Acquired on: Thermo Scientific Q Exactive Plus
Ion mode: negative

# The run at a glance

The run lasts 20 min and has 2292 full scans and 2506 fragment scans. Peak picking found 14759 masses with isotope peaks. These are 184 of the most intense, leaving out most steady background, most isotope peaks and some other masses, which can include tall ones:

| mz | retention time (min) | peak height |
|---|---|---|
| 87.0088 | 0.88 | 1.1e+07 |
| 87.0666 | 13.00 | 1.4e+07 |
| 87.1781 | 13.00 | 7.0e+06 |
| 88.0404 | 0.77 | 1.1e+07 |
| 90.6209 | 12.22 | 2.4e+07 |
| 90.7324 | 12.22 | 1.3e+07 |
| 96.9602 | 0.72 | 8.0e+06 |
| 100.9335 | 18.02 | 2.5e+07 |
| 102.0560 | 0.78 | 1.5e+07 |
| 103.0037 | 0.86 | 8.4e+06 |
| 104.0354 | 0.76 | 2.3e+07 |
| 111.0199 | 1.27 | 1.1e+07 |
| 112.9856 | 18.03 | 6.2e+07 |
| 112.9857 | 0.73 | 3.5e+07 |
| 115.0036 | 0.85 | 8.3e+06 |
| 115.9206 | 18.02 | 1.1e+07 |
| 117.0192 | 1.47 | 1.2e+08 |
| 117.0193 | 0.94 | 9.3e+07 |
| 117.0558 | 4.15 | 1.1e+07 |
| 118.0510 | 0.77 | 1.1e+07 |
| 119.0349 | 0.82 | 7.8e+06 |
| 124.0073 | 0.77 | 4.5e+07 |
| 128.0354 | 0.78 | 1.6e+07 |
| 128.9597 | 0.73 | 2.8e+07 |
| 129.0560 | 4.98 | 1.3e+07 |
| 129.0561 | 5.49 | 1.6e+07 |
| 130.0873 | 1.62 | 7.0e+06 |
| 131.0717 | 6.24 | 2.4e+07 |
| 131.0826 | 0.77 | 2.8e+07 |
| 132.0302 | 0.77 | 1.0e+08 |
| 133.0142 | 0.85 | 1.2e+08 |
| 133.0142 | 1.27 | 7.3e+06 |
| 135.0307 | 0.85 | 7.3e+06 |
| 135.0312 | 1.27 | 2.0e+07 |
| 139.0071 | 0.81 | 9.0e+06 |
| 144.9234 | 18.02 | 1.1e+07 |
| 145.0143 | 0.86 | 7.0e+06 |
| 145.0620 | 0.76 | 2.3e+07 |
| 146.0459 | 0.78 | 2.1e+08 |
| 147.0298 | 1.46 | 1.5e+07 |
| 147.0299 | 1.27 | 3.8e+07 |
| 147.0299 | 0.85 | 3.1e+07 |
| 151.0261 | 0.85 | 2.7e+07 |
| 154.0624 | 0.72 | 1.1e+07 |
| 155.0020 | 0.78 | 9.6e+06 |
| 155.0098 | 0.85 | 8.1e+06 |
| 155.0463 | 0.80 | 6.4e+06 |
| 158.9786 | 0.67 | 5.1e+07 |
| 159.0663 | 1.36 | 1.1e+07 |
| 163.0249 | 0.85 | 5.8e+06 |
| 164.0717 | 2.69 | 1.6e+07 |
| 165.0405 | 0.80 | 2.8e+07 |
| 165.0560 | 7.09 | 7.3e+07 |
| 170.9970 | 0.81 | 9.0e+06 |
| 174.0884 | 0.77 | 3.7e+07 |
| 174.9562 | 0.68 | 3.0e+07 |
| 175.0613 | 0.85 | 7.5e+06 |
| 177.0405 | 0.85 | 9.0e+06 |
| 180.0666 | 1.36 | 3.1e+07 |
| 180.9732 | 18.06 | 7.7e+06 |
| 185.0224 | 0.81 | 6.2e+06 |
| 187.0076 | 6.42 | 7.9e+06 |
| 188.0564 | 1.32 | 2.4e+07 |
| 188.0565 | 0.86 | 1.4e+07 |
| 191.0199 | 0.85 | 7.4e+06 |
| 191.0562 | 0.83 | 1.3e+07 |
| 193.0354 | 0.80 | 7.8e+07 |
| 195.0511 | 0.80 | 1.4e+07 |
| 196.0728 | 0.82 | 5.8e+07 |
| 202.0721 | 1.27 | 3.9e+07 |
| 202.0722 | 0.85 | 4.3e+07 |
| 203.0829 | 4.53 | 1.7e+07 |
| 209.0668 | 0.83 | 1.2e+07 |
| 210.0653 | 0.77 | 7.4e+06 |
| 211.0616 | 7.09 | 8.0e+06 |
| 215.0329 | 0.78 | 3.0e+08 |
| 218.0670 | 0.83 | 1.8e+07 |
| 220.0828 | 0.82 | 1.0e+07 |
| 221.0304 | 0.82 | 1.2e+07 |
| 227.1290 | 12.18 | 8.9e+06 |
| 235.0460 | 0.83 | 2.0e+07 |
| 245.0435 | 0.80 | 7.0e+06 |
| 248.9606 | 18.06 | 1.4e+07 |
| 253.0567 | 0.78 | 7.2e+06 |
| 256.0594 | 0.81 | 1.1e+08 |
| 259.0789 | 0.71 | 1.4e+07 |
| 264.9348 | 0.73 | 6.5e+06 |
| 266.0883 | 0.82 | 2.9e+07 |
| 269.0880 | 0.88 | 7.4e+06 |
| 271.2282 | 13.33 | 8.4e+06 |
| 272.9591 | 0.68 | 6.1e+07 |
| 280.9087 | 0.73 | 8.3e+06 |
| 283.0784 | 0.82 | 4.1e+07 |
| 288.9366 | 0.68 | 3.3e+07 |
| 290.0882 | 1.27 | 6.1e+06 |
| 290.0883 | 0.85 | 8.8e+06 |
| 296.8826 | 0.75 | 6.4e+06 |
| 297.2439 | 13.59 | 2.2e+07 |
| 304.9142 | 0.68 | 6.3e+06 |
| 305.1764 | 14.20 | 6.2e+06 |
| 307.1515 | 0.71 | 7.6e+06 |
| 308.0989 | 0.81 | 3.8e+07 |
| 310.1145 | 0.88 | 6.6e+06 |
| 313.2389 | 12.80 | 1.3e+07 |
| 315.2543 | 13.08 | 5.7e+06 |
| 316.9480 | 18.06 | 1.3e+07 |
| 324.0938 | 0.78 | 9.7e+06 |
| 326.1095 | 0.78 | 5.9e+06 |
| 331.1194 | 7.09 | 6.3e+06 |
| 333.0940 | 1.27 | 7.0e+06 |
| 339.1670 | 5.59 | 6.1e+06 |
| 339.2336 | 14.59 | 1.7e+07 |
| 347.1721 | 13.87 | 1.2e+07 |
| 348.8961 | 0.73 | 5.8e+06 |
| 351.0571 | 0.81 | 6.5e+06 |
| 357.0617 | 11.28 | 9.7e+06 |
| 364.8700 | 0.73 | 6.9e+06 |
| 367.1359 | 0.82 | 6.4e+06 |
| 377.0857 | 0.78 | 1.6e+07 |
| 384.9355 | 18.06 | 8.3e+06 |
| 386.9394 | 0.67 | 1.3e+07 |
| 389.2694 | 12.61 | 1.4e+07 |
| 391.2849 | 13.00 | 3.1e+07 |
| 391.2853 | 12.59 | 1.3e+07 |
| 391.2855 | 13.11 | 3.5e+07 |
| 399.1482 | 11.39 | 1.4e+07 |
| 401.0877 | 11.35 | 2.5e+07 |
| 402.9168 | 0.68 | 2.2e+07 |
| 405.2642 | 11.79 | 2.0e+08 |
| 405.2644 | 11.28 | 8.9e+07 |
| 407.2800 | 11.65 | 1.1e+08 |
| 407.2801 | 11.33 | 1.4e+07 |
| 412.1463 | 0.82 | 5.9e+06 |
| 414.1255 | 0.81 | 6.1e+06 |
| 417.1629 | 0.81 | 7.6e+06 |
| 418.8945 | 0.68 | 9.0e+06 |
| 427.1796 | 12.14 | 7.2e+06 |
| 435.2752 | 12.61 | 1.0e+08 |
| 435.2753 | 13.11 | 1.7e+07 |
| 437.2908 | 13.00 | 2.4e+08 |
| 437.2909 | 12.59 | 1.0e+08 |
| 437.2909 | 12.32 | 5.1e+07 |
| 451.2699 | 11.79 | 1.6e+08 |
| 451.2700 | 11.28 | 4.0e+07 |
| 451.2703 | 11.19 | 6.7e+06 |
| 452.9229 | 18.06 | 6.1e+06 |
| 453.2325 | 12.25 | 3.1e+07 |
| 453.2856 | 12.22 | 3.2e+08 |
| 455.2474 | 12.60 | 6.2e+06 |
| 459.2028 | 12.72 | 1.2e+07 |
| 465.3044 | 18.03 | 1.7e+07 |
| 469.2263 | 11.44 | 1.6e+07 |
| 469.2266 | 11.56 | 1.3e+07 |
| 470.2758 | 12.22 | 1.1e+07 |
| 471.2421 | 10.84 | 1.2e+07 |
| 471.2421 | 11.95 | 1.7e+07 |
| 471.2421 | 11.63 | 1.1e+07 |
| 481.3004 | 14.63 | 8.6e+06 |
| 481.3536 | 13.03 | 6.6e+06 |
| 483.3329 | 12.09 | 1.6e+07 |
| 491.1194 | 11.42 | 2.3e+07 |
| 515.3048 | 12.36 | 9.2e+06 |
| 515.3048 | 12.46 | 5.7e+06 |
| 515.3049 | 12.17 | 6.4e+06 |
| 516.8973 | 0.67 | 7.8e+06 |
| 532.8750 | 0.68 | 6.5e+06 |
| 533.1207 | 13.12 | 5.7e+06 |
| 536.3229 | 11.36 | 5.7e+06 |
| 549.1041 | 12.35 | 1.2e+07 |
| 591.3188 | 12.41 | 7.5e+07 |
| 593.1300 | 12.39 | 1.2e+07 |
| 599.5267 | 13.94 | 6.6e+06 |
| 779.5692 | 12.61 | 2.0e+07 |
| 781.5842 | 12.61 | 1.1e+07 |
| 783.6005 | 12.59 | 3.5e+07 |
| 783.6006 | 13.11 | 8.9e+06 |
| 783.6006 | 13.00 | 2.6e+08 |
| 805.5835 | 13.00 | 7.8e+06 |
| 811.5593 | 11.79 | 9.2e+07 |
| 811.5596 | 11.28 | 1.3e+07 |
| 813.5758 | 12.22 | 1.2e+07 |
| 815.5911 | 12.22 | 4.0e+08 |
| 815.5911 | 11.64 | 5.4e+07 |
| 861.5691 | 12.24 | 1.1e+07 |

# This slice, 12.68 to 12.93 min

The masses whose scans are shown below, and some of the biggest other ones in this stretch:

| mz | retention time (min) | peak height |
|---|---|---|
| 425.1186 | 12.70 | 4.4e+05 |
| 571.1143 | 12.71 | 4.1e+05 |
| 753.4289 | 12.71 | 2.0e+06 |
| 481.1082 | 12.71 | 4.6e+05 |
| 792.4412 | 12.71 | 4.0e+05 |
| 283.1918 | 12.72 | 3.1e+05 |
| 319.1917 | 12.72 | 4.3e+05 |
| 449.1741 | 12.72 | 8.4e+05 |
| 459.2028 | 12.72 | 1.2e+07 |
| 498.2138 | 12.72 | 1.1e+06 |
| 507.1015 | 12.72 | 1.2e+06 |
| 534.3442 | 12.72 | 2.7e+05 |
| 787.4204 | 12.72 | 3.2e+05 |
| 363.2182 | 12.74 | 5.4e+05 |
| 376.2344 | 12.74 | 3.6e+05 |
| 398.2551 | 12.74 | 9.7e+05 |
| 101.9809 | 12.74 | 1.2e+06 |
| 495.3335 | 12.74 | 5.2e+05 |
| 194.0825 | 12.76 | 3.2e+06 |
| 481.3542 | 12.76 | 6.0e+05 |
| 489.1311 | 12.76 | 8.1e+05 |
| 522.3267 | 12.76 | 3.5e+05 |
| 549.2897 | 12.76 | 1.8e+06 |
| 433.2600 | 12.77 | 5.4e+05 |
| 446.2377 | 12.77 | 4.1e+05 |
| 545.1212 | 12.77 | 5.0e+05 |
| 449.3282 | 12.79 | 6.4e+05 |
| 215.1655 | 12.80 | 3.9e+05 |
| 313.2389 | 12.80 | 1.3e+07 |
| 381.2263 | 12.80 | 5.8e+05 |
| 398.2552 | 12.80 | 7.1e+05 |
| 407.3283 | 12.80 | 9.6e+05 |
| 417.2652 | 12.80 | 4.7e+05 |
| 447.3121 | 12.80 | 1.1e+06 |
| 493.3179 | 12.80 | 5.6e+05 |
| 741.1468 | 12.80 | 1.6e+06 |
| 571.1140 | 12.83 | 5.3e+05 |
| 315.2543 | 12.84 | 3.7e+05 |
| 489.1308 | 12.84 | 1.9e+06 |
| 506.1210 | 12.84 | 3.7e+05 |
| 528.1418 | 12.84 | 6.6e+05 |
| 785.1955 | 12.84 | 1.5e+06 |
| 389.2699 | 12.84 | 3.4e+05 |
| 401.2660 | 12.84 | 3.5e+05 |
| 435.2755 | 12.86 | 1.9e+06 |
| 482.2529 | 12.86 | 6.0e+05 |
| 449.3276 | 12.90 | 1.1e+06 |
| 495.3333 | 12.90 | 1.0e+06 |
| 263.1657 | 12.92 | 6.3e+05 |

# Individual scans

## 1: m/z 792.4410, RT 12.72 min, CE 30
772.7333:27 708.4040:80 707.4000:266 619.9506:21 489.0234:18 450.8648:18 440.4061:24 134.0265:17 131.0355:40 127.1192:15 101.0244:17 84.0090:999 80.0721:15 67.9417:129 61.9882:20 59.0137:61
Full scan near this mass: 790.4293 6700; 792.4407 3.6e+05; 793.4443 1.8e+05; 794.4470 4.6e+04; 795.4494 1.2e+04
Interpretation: Not annotated.

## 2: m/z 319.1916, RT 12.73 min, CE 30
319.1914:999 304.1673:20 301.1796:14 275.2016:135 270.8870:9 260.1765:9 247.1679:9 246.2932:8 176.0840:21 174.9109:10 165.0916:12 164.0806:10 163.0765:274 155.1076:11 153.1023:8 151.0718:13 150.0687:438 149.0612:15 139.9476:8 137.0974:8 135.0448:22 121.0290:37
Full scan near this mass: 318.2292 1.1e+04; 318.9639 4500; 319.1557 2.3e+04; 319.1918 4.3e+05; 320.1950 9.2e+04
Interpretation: Tentatively 5'-Carboxy-alpha-chromanol, Cc1c(C)c2c(c(C)c1O)CCC(C)(CCCC(C)C(=O)O)O2 (C19H28O4, [M-H]-). Estimated probability 0.53.
Annotated peaks:
  319.1914 = C19H27O4- precursor
  275.2016 = C18H27O2- (loss of CO2)
  163.0765 = C10H11O2- (loss of C9H16O2)
  150.0687 = C9H10O2-•
  135.0448 = C8H7O2- (loss of C11H20O2)
  121.0290 = C7H5O2- (loss of C12H22O2)
Candidates for C19H28O4 [M-H]-, with the chance of each:
  0.53 5'-Carboxy-alpha-chromanol, Cc1c(C)c2c(c(C)c1O)CCC(C)(CCCC(C)C(=O)O)O2
  0.06 CC1=C(C)C(=O)C(CCCCCCCCCC(=O)O)=C(C)C1=O
  0.06 CCCCCCC1(C(=O)O)CCc2c(C)c(O)c(C)c(C)c2O1
  0.03 CCC1CCc2c(C)c(O)c(C)c(C)c2OCCCCC(=O)O1
  0.32 other

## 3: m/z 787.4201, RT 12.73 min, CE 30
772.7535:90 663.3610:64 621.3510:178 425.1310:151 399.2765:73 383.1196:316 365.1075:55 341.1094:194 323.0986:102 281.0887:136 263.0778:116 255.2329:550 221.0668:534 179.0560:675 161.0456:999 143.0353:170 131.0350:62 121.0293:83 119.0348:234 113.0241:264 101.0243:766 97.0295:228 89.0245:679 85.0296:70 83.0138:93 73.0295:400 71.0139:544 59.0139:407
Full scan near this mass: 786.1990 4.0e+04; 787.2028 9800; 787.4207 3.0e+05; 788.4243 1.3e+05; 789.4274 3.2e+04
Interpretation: No annotation.

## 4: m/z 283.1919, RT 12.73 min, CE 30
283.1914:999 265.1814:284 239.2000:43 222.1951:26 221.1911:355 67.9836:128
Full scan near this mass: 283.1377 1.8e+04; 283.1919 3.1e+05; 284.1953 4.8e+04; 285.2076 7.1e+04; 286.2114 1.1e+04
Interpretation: Tentatively the lipid FA 16:2;O2 (C16H28O4, [M-H]-). Estimated probability 0.54.
Annotated peaks:
  283.1914 = C16H27O4- precursor
  265.1814 = C16H25O3- (loss of H2O)
  221.1911 = C15H25O- (loss of CH2O3)

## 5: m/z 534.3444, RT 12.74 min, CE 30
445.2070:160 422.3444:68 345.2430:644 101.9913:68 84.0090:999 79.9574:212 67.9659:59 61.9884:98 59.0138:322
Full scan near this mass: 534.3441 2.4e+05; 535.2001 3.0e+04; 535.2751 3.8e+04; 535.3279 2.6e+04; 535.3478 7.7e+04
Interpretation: Formula candidates: C30H48NO7- 0.81. If right, neutral C30H49NO7, [M-H]-. Assuming C30H48NO7-: assigned ions: 422.3444 C29H44NO-, 345.2430 C22H33O3-, 84.0090 C3H2NO2-, 59.0138 C2H3O2-.

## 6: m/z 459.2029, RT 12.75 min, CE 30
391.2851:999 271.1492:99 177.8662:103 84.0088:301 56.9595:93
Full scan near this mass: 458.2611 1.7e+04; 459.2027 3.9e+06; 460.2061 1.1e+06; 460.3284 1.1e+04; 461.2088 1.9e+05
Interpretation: Tentative composition C25H31O8-. A better scan would help confirm this. Some main peaks are unassigned, so the spectrum may be mixed.

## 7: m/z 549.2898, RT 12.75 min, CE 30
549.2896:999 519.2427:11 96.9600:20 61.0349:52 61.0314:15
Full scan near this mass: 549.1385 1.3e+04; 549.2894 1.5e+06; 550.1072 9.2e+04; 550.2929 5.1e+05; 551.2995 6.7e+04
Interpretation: Tentative composition C30H45O7S-.

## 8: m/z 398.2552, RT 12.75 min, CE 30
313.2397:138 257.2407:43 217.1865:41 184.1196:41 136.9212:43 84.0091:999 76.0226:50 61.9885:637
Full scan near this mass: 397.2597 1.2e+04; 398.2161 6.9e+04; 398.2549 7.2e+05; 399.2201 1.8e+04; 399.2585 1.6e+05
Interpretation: The ion is best explained as C21H36NO6-.
Annotated peaks:
  313.2397 = C18H33O4- (loss of C3H3NO2)
  84.0091 = C3H2NO2-

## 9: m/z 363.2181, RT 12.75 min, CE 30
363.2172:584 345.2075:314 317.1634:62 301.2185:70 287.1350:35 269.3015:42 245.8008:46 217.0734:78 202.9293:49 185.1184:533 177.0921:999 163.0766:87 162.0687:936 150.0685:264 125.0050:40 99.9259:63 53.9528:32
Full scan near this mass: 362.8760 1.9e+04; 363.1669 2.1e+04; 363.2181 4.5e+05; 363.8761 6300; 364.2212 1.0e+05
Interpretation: The ion is C21H31O5-. Estimated probability 1.00.
Annotated peaks:
  363.2172 = C21H31O5- precursor
  345.2075 = C21H29O4- (loss of H2O)
  301.2185 = C20H29O2- (loss of CH2O3)
  185.1184 = C10H17O3- (loss of C11H14O2)
  177.0921 = C11H13O2- (loss of C10H18O3)
  163.0766 = C10H11O2-
  162.0687 = C10H10O2-•
  150.0685 = C9H10O2-•

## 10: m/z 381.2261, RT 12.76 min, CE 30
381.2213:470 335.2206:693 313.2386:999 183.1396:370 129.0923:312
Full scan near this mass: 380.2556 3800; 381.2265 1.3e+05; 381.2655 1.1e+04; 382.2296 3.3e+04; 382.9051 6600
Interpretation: The ion is C19H34NaO6-. Estimated probability 0.95. Likely class: Fatty Acyls. Another ion of the same compound would help confirm this.
Annotated peaks:
  381.2213 = C19H34NaO6- precursor
  335.2206 = C18H32NaO4- (loss of CH2O2)
  313.2386 = C18H33O4- (loss of CHNaO2)
  183.1396 = C11H19O2- (loss of C8H15NaO4)
  129.0923 = C7H13O2-

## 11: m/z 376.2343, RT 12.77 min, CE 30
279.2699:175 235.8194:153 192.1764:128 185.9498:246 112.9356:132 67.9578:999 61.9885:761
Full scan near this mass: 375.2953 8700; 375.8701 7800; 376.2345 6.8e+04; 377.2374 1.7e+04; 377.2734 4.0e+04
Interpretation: The ion is C18H34NO7-. A better scan would help confirm this. Some main peaks are unassigned, so the spectrum may be mixed.

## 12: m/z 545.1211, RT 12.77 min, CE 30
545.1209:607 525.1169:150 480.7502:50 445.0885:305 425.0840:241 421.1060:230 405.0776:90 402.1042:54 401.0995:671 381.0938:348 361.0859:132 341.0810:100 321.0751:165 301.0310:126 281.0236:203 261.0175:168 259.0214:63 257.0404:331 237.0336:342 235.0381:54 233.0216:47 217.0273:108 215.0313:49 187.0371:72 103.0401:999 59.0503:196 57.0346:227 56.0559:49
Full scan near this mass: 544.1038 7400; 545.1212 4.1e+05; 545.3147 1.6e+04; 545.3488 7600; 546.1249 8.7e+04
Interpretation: No annotation.

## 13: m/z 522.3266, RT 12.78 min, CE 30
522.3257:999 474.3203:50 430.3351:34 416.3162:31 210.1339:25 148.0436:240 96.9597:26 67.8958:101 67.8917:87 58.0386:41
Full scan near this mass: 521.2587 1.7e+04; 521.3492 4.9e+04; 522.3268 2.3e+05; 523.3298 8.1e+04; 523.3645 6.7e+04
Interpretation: Likely Met-CDCA, CSCCC(NC(=O)CCC(C)C1CCC2C3C(O)CC4CC(O)CCC4(C)C3CCC12C)C(=O)O or a close isomer (C29H49NO5S, [M-H]-). Estimated probability 0.86. Likely class: Steroids and steroid derivatives.
Annotated peaks:
  522.3257 = C29H48NO5S- precursor
  474.3203 = C28H44NO5- (loss of CH4S)
  416.3162 = C26H42NO3- (loss of C3H6O2S)
  210.1339 = C8H20NO5-
  148.0436 = C5H10NO2S-
  96.9597 = HO4S-

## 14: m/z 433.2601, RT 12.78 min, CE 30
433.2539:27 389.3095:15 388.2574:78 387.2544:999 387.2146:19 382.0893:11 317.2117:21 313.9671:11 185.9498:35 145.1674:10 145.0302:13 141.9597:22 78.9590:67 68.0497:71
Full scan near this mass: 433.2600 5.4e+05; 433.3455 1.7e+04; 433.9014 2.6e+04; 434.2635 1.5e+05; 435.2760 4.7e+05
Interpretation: The ion is C25H37O6-. Estimated probability 0.98.
Annotated peaks:
  387.2544 = C24H35O4- (loss of CH2O2)

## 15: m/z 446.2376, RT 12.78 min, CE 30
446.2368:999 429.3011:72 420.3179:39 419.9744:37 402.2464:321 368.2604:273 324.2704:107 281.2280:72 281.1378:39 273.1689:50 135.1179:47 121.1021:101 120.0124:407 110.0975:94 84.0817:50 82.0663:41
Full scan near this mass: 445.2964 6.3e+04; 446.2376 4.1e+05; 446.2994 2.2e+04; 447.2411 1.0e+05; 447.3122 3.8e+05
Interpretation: C25H36NO4S-; most likely C25H37NO4S as [M-H]-. No structure assigned. Estimated probability 0.96.
Annotated peaks:
  446.2368 = C25H36NO4S- precursor
  402.2464 = C24H36NO2S- (loss of CO2)
  368.2604 = C24H34NO2- (loss of CH2O2S)
  324.2704 = C23H34N- (loss of C2H2O4S)
  281.2280 = C21H29- (loss of C4H7NO4S)
  281.1378 = C19H21S- (loss of C6H15NO4)
  273.1689 = C18H25S- (loss of C7H11NO4)
  135.1179 = C10H15-
  121.1021 = C9H13-
  120.0124 = C3H6NO2S-
  110.0975 = C7H12N-
  84.0817 = C5H10N-
  82.0663 = C5H8N-

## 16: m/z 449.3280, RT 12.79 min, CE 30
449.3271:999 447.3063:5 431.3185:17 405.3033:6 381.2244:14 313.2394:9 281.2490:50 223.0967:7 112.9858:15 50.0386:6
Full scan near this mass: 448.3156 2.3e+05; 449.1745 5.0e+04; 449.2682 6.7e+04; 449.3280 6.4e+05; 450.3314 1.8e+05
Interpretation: Tentative composition C27H45O5-. Estimated probability 0.86.
Annotated peaks:
  449.3271 = C27H45O5- precursor
  431.3185 = C27H43O4- (loss of H2O)
  313.2394 = C18H33O4- (loss of C9H12O)
  281.2490 = C18H33O2- (loss of C9H12O3)
  223.0967 = C12H15O4-

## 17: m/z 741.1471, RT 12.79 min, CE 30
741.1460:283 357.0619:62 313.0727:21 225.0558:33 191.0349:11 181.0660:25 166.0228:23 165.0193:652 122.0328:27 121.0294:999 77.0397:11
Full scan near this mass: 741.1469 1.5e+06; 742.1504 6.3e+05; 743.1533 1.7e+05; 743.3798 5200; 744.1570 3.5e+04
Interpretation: Tentatively O=C(O)c1ccc(C(=O)OCCOC(=O)c2ccc(C(=O)OCCOC(=O)c3ccc(C(=O)OCCOC(=O)c4ccc(C(=O)O)cc4)cc3)cc2)cc1 (C38H30O16, [M-H]-). Estimated probability 0.56.
Annotated peaks:
  741.1460 = C38H29O16- precursor
  357.0619 = C18H13O8-
  165.0193 = C8H5O4-
  121.0294 = C7H5O2-
Candidates for C38H30O16 [M-H]-, with the chance of each:
  0.56 O=C(O)c1ccc(C(=O)OCCOC(=O)c2ccc(C(=O)OCCOC(=O)c3ccc(C(=O)OCCOC(=O)c4ccc(C(=O)O)cc4)cc3)cc2)cc1
  0.03 O=C(O)c1cccc(C(=O)OCCOC(=O)c2cccc(C(=O)OCCOC(=O)c3cccc(C(=O)OCCOC(=O)c4cccc(C(=O)O)c4)c3)c2)c1 (in silico)
  0.41 other

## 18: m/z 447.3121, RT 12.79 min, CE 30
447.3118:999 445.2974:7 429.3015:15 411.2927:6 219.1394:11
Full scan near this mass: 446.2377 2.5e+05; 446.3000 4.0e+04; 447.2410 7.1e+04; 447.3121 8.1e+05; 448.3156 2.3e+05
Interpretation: C27H43O5-; most likely C27H44O5 as [M-H]-. No structure assigned. Estimated probability 0.99. Likely class: Steroids and steroid derivatives.
Annotated peaks:
  447.3118 = C27H43O5- precursor
  429.3015 = C27H41O4- (loss of H2O)
  219.1394 = C14H19O2-
Candidates for C27H44O5 [M-H]-, with the chance of each:
  0.08 7beta,12alpha-Dihydroxy-3-oxo-5beta-cholestan-26-oic acid, CC(CCCC(C)C1CCC2C3C(O)CC4CC(=O)CCC4(C)C3CC(O)C12C)C(=O)O
  0.03 25-deoxyecdysone, CC(C)CCC(O)C(C)C1CCC2(O)C3=CC(=O)C4CC(O)C(O)CC4(C)C3CCC12C
  0.89 other

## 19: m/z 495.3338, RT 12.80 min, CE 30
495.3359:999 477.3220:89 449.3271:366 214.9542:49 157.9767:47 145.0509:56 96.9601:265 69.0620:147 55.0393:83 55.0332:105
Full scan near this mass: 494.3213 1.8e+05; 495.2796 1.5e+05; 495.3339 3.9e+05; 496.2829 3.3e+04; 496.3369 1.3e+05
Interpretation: Neutral losses: H2O to 477.3220, CH2O2 to 449.3271.

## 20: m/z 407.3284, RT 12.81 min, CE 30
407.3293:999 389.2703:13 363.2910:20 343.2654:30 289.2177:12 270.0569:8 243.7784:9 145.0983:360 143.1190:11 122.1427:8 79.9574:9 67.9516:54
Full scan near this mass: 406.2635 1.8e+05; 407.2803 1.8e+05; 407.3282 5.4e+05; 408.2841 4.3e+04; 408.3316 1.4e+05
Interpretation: C24H43N2O3-; most likely C24H44N2O3 as [M-H]-. No structure assigned. Estimated probability 0.96. Likely class: Carboxylic acids and derivatives.
Annotated peaks:
  407.3293 = C24H43N2O3- precursor
  363.2910 = C23H39O3- (loss of CH4N2)
  343.2654 = C23H35O2-
  145.0983 = C6H13N2O2-

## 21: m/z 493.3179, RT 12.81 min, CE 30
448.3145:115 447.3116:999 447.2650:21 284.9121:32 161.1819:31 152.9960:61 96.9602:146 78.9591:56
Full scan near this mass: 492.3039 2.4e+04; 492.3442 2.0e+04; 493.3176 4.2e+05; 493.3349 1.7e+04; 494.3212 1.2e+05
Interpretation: Comes out with scan 18, and together they fit one molecule, C27H44O5, as [M-H]- there and [M+HCOO]- here. So this ion is probably C28H45O7-.
Annotated peaks:
  447.3116 = C27H43O5- (loss of CH2O2)

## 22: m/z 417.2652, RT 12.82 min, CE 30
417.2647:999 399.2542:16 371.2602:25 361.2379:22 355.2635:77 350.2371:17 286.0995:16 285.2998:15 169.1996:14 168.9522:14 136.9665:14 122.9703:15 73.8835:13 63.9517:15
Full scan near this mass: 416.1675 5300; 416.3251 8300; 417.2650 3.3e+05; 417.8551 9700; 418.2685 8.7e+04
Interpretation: The ion is C25H37O5-. Estimated probability 0.99.
Annotated peaks:
  417.2647 = C25H37O5- precursor
  399.2542 = C25H35O4- (loss of H2O)
  371.2602 = C24H35O3- (loss of CH2O2)
  361.2379 = C22H33O4- (loss of C3H4O)
  355.2635 = C24H35O2- (loss of CH2O3)

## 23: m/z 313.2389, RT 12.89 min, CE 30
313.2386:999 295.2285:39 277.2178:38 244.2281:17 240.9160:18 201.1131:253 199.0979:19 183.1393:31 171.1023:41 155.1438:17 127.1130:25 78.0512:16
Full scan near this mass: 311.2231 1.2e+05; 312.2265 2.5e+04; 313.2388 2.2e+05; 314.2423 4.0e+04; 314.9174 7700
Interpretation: Lipid FA 18:1;O2 (C18H34O4, [M-H]-), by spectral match. Compound class: fatty acid.
Annotated peaks:
  313.2386 = C18H33O4- precursor
  295.2285 = C18H31O3- (loss of H2O)
  277.2178 = C18H29O2- (loss of 2 H2O)
  201.1131 = C10H17O4- (loss of C8H16)
  199.0979 = C10H15O4- (loss of C8H18)
  183.1393 = C11H19O2- (loss of C7H14O2)
  171.1023 = C9H15O3- (loss of C9H18O)
  127.1130 = C8H15O- (loss of C10H18O3)

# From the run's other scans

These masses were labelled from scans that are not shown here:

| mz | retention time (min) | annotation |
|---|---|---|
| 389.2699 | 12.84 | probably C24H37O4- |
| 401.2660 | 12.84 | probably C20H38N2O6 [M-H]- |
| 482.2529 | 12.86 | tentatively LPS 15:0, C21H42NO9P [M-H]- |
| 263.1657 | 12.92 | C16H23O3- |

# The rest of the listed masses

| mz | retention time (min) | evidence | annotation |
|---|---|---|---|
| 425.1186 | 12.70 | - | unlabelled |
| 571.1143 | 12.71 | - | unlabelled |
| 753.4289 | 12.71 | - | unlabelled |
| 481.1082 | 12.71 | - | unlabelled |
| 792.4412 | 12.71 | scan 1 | unlabelled |
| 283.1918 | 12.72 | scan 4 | tentatively FA 16:2;O2, C16H28O4 [M-H]- |
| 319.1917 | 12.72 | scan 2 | tentatively 5'-Carboxy-alpha-chromanol, C19H28O4 [M-H]- |
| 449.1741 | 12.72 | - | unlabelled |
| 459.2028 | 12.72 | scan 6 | tentatively C25H31O8- (the spectrum may be mixed) |
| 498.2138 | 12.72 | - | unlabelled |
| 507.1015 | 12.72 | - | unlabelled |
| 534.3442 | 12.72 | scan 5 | unlabelled |
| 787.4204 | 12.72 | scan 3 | unlabelled |
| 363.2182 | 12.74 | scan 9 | C21H31O5- |
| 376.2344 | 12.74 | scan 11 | probably C18H34NO7- (the spectrum may be mixed) |
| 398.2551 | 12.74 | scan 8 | C21H36NO6- |
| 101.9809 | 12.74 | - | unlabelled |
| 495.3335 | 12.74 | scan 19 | unlabelled |
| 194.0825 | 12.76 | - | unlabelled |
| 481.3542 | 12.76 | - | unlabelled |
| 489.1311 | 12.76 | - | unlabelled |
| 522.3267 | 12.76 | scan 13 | likely Met-CDCA or an isomer, C29H49NO5S [M-H]- |
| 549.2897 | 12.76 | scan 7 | tentatively C30H45O7S- |
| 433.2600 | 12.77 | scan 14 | C25H37O6- |
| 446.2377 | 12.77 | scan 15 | probably C25H37NO4S [M-H]- |
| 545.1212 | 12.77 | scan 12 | unlabelled |
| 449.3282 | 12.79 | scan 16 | tentatively C27H45O5- |
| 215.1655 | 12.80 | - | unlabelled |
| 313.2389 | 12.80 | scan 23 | putatively FA 18:1;O2, C18H34O4 [M-H]- |
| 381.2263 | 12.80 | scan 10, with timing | probably [M-H+HCOONa]- of the molecule that gives 313.2389 (putatively FA 18:1;O2) |
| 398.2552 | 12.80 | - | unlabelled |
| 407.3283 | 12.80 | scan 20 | probably C24H44N2O3 [M-H]- |
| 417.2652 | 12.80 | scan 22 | C25H37O5- |
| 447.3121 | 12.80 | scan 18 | probably C27H44O5 [M-H]- |
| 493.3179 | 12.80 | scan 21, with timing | probably [M+HCOO]- of the molecule that gives 447.3121 (C27H44O5) |
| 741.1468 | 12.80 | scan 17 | tentatively O=C(O)c1ccc(C(=O)OCCOC(=O)c2ccc(C(=O)OCCOC(=O)c3ccc(C(=O)OCCOC(=O)c4ccc(C(=O)O)cc4)cc3)cc2)cc1, C38H30O16 [M-H]-, usually a lab contaminant |
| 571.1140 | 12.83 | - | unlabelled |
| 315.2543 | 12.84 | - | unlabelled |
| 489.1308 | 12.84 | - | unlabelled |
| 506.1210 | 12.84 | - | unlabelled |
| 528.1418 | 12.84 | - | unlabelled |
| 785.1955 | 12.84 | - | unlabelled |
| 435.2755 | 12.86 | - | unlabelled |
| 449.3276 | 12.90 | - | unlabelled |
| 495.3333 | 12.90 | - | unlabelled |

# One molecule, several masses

- At 12.80 min, 2 masses probably come from one molecule, putatively FA 18:1;O2 (C18H34O4): 313.2389 [M-H]- and 381.2263 [M-H+HCOONa]-.
- At 12.80 min, 2 masses probably come from one molecule, C27H44O5: 447.3121 [M-H]- and 493.3179 [M+HCOO]-.